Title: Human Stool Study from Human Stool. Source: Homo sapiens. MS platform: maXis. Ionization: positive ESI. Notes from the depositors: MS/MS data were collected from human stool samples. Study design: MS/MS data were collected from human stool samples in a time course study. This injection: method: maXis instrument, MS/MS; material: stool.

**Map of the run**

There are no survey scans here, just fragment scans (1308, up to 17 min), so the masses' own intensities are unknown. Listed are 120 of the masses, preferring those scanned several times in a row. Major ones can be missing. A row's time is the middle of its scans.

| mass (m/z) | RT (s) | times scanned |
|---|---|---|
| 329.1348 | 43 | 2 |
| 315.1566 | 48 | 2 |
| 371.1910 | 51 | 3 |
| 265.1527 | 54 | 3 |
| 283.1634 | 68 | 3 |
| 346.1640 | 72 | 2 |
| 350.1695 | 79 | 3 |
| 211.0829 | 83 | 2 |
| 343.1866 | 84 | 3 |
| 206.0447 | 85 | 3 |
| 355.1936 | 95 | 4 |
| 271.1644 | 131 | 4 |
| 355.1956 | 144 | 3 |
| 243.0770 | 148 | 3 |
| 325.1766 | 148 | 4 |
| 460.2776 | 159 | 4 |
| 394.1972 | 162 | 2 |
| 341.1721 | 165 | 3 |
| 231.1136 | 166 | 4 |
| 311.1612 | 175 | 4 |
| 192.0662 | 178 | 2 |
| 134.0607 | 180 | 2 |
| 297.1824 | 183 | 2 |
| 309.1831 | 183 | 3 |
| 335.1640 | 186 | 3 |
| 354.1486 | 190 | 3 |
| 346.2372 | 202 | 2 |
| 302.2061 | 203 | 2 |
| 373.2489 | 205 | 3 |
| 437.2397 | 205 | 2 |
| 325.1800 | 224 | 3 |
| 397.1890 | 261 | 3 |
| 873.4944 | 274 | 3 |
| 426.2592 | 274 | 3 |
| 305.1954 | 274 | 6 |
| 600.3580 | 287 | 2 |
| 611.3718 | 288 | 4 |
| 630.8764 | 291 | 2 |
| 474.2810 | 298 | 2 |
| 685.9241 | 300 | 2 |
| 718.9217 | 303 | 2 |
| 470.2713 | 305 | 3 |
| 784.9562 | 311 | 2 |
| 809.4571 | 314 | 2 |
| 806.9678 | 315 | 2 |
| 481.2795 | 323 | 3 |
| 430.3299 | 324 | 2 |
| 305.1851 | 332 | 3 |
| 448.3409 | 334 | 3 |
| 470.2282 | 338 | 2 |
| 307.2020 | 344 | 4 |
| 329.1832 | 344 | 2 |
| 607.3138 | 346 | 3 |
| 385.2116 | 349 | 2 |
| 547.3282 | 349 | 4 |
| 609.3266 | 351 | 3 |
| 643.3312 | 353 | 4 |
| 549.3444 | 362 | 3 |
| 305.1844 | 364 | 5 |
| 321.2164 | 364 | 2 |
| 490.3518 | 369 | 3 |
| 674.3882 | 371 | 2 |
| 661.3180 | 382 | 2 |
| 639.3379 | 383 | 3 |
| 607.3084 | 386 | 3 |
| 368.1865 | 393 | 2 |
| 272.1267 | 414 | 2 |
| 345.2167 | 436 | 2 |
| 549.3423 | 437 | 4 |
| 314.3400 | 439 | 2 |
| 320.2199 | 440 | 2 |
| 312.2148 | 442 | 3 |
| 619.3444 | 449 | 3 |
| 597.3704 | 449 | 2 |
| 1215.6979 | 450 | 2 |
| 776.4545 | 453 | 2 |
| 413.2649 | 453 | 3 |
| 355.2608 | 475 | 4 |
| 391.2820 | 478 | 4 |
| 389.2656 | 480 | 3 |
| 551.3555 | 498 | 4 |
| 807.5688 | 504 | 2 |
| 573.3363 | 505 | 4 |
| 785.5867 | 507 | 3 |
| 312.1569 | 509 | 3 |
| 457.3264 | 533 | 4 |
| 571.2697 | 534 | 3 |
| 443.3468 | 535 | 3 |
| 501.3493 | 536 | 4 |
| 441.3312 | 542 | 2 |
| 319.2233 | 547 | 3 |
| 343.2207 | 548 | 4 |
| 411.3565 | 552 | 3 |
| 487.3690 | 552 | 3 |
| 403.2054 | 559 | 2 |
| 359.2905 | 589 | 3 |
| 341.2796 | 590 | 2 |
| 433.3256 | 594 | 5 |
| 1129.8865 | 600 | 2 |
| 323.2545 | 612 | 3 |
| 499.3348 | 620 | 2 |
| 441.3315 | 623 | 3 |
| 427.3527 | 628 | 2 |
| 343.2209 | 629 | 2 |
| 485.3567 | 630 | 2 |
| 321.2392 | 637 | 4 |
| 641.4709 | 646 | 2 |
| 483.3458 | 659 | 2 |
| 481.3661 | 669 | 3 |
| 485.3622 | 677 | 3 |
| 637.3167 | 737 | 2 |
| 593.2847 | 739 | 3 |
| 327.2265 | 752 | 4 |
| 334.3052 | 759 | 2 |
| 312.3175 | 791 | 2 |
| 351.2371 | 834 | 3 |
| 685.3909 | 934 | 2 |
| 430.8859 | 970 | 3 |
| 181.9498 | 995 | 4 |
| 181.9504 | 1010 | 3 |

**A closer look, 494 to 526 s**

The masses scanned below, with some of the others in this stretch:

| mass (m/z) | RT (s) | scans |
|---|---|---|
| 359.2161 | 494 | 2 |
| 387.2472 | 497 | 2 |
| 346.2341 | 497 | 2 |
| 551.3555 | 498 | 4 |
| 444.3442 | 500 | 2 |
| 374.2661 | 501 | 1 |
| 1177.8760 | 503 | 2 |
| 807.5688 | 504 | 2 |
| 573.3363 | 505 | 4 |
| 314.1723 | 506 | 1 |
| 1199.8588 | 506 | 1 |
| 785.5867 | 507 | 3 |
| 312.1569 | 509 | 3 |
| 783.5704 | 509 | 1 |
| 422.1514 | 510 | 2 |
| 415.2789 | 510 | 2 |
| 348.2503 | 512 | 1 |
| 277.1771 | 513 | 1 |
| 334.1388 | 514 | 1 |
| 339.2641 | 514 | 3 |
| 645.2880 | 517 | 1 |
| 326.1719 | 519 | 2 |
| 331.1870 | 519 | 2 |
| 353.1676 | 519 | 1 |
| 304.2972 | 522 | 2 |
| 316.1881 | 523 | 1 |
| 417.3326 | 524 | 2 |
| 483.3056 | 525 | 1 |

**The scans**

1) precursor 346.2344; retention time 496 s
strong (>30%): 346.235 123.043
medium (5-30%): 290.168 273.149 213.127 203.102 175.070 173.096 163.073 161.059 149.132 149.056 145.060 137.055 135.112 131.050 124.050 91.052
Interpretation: Best ion formula, uncertain: C21H32NO3+.
Assigned peaks: m/z 123.043 C7H7O2+; m/z 149.132 C11H17+; m/z 161.059 C10H9O2+; m/z 173.096 C12H13O+; m/z 213.127 C15H17O+; m/z 346.235 C21H32NO3+ (precursor)

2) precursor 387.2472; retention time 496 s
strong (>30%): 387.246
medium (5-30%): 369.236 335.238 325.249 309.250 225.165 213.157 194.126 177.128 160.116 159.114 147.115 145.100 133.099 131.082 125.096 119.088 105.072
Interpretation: Best ion formula, uncertain: C22H36NaO4+.

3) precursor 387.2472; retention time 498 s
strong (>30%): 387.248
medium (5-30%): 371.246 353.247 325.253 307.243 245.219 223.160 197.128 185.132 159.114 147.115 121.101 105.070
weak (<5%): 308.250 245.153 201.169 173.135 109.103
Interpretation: Best ion formula, uncertain: C22H36NaO4+.

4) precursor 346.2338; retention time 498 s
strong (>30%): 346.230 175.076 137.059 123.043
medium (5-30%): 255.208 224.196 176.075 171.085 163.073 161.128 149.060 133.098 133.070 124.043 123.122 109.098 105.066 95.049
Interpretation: Fragments with one fitting formula: 95.049 C6H7O+. Formula: undetermined. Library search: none.

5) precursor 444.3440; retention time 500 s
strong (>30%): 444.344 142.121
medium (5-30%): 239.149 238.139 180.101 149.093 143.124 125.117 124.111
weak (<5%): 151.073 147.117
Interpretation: Best ion formula, uncertain: C28H46NO3+.
Assigned peaks: m/z 124.111 C8H14N+; m/z 142.121 C8H16NO+; m/z 147.117 C11H15+; m/z 151.073 C9H11O2+; m/z 180.101 C10H14NO2+; m/z 239.149 C13H21NO3+•; m/z 444.344 C28H46NO3+ (precursor)

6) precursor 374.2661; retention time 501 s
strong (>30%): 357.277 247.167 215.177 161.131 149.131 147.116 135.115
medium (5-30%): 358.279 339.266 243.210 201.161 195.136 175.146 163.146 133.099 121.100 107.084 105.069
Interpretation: Fragments with one fitting formula: 149.131 C11H17+, 147.116 C11H15+, 121.100 C9H13+, 107.084 C8H11+, 105.069 C8H9+. Formula: undetermined. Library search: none.

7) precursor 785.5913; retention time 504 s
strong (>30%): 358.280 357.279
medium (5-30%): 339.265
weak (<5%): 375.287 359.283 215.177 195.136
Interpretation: The ion is C48H81O8+.

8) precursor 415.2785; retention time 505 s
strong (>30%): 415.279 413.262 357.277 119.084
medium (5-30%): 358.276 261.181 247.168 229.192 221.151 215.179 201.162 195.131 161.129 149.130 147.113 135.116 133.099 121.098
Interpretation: The ion is C24H40NaO4+. Class: Steroids and steroid derivatives.
Assigned peaks: m/z 133.099 C10H13+; m/z 135.116 C10H15+; m/z 149.130 C11H17+; m/z 201.162 C15H21+; m/z 215.179 C16H23+; m/z 247.168 C16H23O2+; m/z 261.181 C15H26NaO2+; m/z 357.277 C24H37O2+; m/z 415.279 C24H40NaO4+ (precursor)

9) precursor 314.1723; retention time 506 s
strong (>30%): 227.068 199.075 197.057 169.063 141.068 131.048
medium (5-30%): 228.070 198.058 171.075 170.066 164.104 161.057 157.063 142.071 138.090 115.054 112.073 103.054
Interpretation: The ion is C19H24NO3+. Class: Benzodioxoles.
Assigned peaks: m/z 103.054 C8H7+; m/z 115.054 C9H7+; m/z 131.048 C9H7O+; m/z 138.090 C8H12NO+; m/z 141.068 C11H9+; m/z 157.063 C11H9O+; m/z 169.063 C12H9O+; m/z 197.057 C13H9O2+; m/z 199.075 C13H11O2+; m/z 227.068 C14H11O3+

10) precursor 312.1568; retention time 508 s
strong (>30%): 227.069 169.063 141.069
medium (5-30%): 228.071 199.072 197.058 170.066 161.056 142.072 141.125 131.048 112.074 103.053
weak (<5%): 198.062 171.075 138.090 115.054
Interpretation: The ion is C19H22NO3+. Class: Benzodioxoles.
Assigned peaks: m/z 103.053 C8H7+; m/z 112.074 C6H10NO+; m/z 115.054 C9H7+; m/z 131.048 C9H7O+; m/z 138.090 C8H12NO+; m/z 141.069 C11H9+; m/z 141.125 C9H17O+; m/z 169.063 C12H9O+; m/z 197.058 C13H9O2+; m/z 227.069 C14H11O3+

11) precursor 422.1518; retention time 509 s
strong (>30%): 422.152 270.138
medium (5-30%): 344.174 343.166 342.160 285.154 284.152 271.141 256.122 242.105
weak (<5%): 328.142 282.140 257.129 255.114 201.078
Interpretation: [M+H]+ of C20H24FN3O4S; a weak lead is CC(C)c1nc(N(C)S(C)(=O)=O)nc(-c2ccc(F)cc2)c1C=CC1OCCO1 or something close to it.
Assigned peaks: m/z 242.105 C14H13FN3+; m/z 256.122 C15H15FN3+; m/z 270.138 C16H17FN3+; m/z 284.152 C17H19FN3+; m/z 328.142 C18H19FN3O2+; m/z 344.174 C19H23FN3O2+; m/z 422.152 C20H25FN3O4S+ (precursor)

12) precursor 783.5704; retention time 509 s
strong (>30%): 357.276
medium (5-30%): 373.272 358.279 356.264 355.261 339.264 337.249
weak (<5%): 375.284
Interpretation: [M+H]+ of C48H78O8; a weak lead is CC(CCC(=O)O)C1CCC2C3C(O)CC4CC(OC(=O)CCC(C)C5CCC6C7C(O)CC8CC(O)CCC8(C)C7CC(O)C56C)CCC4(C)C3CCC12C or something close to it.
Assigned peaks: m/z 337.249 C24H33O+; m/z 339.264 C24H35O+; m/z 355.261 C24H35O2+; m/z 357.276 C24H37O2+; m/z 373.272 C24H37O3+
Ranked candidates for C48H78O8 [M+H]+: CC(CCC(=O)O)C1CCC2C3C(O)CC4CC(OC(=O)CCC(C)C5CCC6C7C(O)CC8CC(O)CCC8(C)C7CC(O)C56C)CCC4(C)C3CCC12C: 0.38; CC(CCC(=O)OC1CCC2(C)C(C1)CC(O)C1C2CC(O)C2(C)C(C(C)CCC(=O)O)CCC12)C1CCC2C3CCC4CC(O)CCC4(C)C3CC(O)C12C: 0.10; CC(CCC(=O)OC1CCC2(C)C(C1)CC(O)C1C2CC(O)C2(C)C(C(C)CCC(=O)O)CCC12)C1CCC2C3C(O)CC4CC(O)CCC4(C)C3CCC12C: 0.07; none of these: 0.45

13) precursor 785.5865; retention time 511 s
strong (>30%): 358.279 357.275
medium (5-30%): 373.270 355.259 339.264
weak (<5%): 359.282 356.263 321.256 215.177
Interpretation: The ion is C48H81O8+. Class: Steroids and steroid derivatives.
Assigned peaks: m/z 215.177 C16H23+; m/z 321.256 C24H33+; m/z 339.264 C24H35O+; m/z 355.259 C24H35O2+; m/z 357.275 C24H37O2+; m/z 373.270 C24H37O3+

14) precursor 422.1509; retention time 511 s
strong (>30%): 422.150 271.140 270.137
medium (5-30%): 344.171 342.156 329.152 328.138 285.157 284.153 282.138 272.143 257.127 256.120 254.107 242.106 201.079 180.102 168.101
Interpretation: [M+H]+ of C20H24FN3O4S; a weak lead is CC(C)c1nc(N(C)S(C)(=O)=O)nc(-c2ccc(F)cc2)c1C=CC1OCCO1 or something close to it.
Assigned peaks: m/z 242.106 C14H13FN3+; m/z 254.107 C15H13FN3+; m/z 270.137 C16H17FN3+; m/z 282.138 C17H17FN3+; m/z 284.153 C17H19FN3+; m/z 422.150 C20H25FN3O4S+ (precursor)

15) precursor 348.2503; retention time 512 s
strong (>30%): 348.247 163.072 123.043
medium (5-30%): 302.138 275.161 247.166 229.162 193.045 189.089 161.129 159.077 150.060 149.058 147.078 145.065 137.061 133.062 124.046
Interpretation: The ion is C21H34NO3+.
Assigned peaks: m/z 123.043 C7H7O2+; m/z 147.078 C10H11O+; m/z 149.058 C9H9O2+; m/z 189.089 C12H13O2+; m/z 275.161 C17H23O3+; m/z 348.247 C21H34NO3+ (precursor)

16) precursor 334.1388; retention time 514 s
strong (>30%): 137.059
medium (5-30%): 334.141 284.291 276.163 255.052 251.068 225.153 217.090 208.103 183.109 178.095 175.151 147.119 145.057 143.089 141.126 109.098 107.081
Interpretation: Tentatively Piperettine, O=C(C=CC=CC=Cc1ccc2c(c1)OCO2)N1CCCCC1 (C19H21NO3, [M+Na]+). This ion alone may not settle the call.
Assigned peaks: m/z 137.059 C8H9O2+; m/z 141.126 C9H17O+; m/z 334.141 C19H21NNaO3+ (precursor)

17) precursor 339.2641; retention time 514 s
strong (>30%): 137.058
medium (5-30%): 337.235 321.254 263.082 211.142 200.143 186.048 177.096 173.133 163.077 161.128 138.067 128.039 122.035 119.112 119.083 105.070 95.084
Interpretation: Best ion formula, uncertain: C19H35N2O3+. This scan alone may not settle the call.
Assigned peaks: m/z 95.084 C7H11+; m/z 105.070 C8H9+; m/z 137.058 C8H9O2+; m/z 138.067 C8H10O2+•; m/z 161.128 C7H17N2O2+; m/z 211.142 C11H19N2O2+

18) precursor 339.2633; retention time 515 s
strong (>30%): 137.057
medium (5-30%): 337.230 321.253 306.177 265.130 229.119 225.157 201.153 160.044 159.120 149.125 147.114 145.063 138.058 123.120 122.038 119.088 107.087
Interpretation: Best ion formula, uncertain: C19H35N2O3+. Much of the strong signal is not assigned to this ion.

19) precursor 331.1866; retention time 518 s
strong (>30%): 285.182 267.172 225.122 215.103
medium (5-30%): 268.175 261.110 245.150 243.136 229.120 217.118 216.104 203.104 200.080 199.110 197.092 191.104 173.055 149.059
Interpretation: The ion is C20H27O4+. Much of the strong signal is not assigned to this ion.

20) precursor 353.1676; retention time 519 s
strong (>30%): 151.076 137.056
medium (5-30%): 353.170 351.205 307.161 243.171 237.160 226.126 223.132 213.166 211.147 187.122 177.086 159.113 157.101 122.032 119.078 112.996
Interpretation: Mass differences fit CH2O2 to 307.161. Fragments with one fitting formula: 157.101 C12H13+. Formula: undetermined. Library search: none.

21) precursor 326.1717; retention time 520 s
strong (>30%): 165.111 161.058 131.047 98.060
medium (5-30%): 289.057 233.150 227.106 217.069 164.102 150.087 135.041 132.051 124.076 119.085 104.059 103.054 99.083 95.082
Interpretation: Best ion formula, uncertain: C20H24NO3+. This scan alone may not settle the call.
Assigned peaks: m/z 98.060 C5H8NO+; m/z 103.054 C8H7+; m/z 119.085 C9H11+; m/z 124.076 C7H10NO+; m/z 131.047 C9H7O+; m/z 161.058 C10H9O2+; m/z 227.106 C15H15O2+
Ranked candidates for C20H23NO3 [M+H]+: 2,6-bis(4-methoxyphenyl)-3-methylpiperidin-4-one, COc1ccc(C2CC(=O)C(C)C(c3ccc(OC)cc3)N2)cc1: 0.07; CCOC(CNC(=O)C=Cc1ccccc1)c1ccc(OC)cc1: 0.03; none of these: 0.90

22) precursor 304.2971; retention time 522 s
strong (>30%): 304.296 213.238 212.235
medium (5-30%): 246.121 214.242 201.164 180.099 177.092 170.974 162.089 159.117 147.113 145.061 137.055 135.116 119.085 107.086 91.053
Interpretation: The ion is C21H38N+. Class: Benzene and substituted derivatives.
Assigned peaks: m/z 91.053 C7H7+; m/z 107.086 C8H11+; m/z 119.085 C9H11+; m/z 135.116 C10H15+; m/z 212.235 C14H30N+; m/z 304.296 C21H38N+ (precursor)

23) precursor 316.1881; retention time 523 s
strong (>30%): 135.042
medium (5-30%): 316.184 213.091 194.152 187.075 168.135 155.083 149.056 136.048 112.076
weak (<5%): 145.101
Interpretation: Likely piperettine, O=C(CCCCC=Cc1ccc2c(c1)OCO2)N1CCCCC1 (C19H25NO3, [M+H]+). Class: Benzodioxoles.
Assigned peaks: m/z 112.076 C6H10NO+; m/z 135.042 C8H7O2+; m/z 145.101 C11H13+; m/z 187.075 C12H11O2+; m/z 194.152 C12H20NO+; m/z 213.091 C14H13O2+
Ranked candidates for C19H25NO3 [M+H]+: piperettine, O=C(CCCCC=Cc1ccc2c(c1)OCO2)N1CCCCC1: 0.77; none of these: 0.23

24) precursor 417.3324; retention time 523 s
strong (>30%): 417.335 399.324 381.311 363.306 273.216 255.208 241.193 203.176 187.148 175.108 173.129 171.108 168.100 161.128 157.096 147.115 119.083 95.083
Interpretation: The ion is C27H45O3+. Much of the strong signal is not assigned to this ion.

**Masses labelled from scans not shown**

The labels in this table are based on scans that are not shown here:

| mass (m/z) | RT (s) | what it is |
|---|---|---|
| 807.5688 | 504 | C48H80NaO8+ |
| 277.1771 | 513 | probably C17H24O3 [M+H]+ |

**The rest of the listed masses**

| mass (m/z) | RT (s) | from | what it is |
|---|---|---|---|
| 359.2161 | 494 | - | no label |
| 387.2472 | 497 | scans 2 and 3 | tentatively C22H36NaO4+ |
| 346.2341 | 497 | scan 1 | tentatively C21H32NO3+ |
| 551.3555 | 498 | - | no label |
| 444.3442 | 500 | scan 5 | tentatively C28H46NO3+ |
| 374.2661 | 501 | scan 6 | no label |
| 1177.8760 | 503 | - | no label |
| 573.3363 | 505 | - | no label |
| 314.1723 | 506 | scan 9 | C19H24NO3+ |
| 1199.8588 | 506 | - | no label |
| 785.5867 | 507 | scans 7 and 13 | probably C48H81O8+ |
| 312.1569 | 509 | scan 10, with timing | probably [M+H]+ of the molecule that gives 334.1388 (tentatively Piperettine) |
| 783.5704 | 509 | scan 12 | tentatively CC(CCC(=O)O)C1CCC2C3C(O)CC4CC(OC(=O)CCC(C)C5CCC6C7C(O)CC8CC(O)CCC8(C)C7CC(O)C56C)CCC4(C)C3CCC12C or an isomer, C48H78O8 [M+H]+ |
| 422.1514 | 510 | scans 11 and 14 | tentatively CC(C)c1nc(N(C)S(C)(=O)=O)nc(-c2ccc(F)cc2)c1C=CC1OCCO1 or an isomer, C20H24FN3O4S [M+H]+ |
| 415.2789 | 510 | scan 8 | C24H40NaO4+ |
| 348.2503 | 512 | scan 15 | C21H34NO3+ |
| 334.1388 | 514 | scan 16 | tentatively Piperettine, C19H21NO3 [M+Na]+ |
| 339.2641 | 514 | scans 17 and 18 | tentatively C19H35N2O3+ |
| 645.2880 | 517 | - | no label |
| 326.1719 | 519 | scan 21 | tentatively C20H24NO3+ |
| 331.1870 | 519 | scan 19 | probably C20H27O4+ (the spectrum may be mixed) |
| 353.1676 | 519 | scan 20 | no label |
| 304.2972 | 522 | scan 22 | C21H38N+ |
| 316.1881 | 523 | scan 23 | likely piperettine, C19H25NO3 [M+H]+ |
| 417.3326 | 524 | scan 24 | probably C27H45O3+ (the spectrum may be mixed) |
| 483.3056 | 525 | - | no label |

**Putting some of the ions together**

- At 514 s, 2 masses probably come from one molecule, tentatively Piperettine (C19H21NO3): 334.1388 [M+Na]+ and 312.1569 [M+H]+.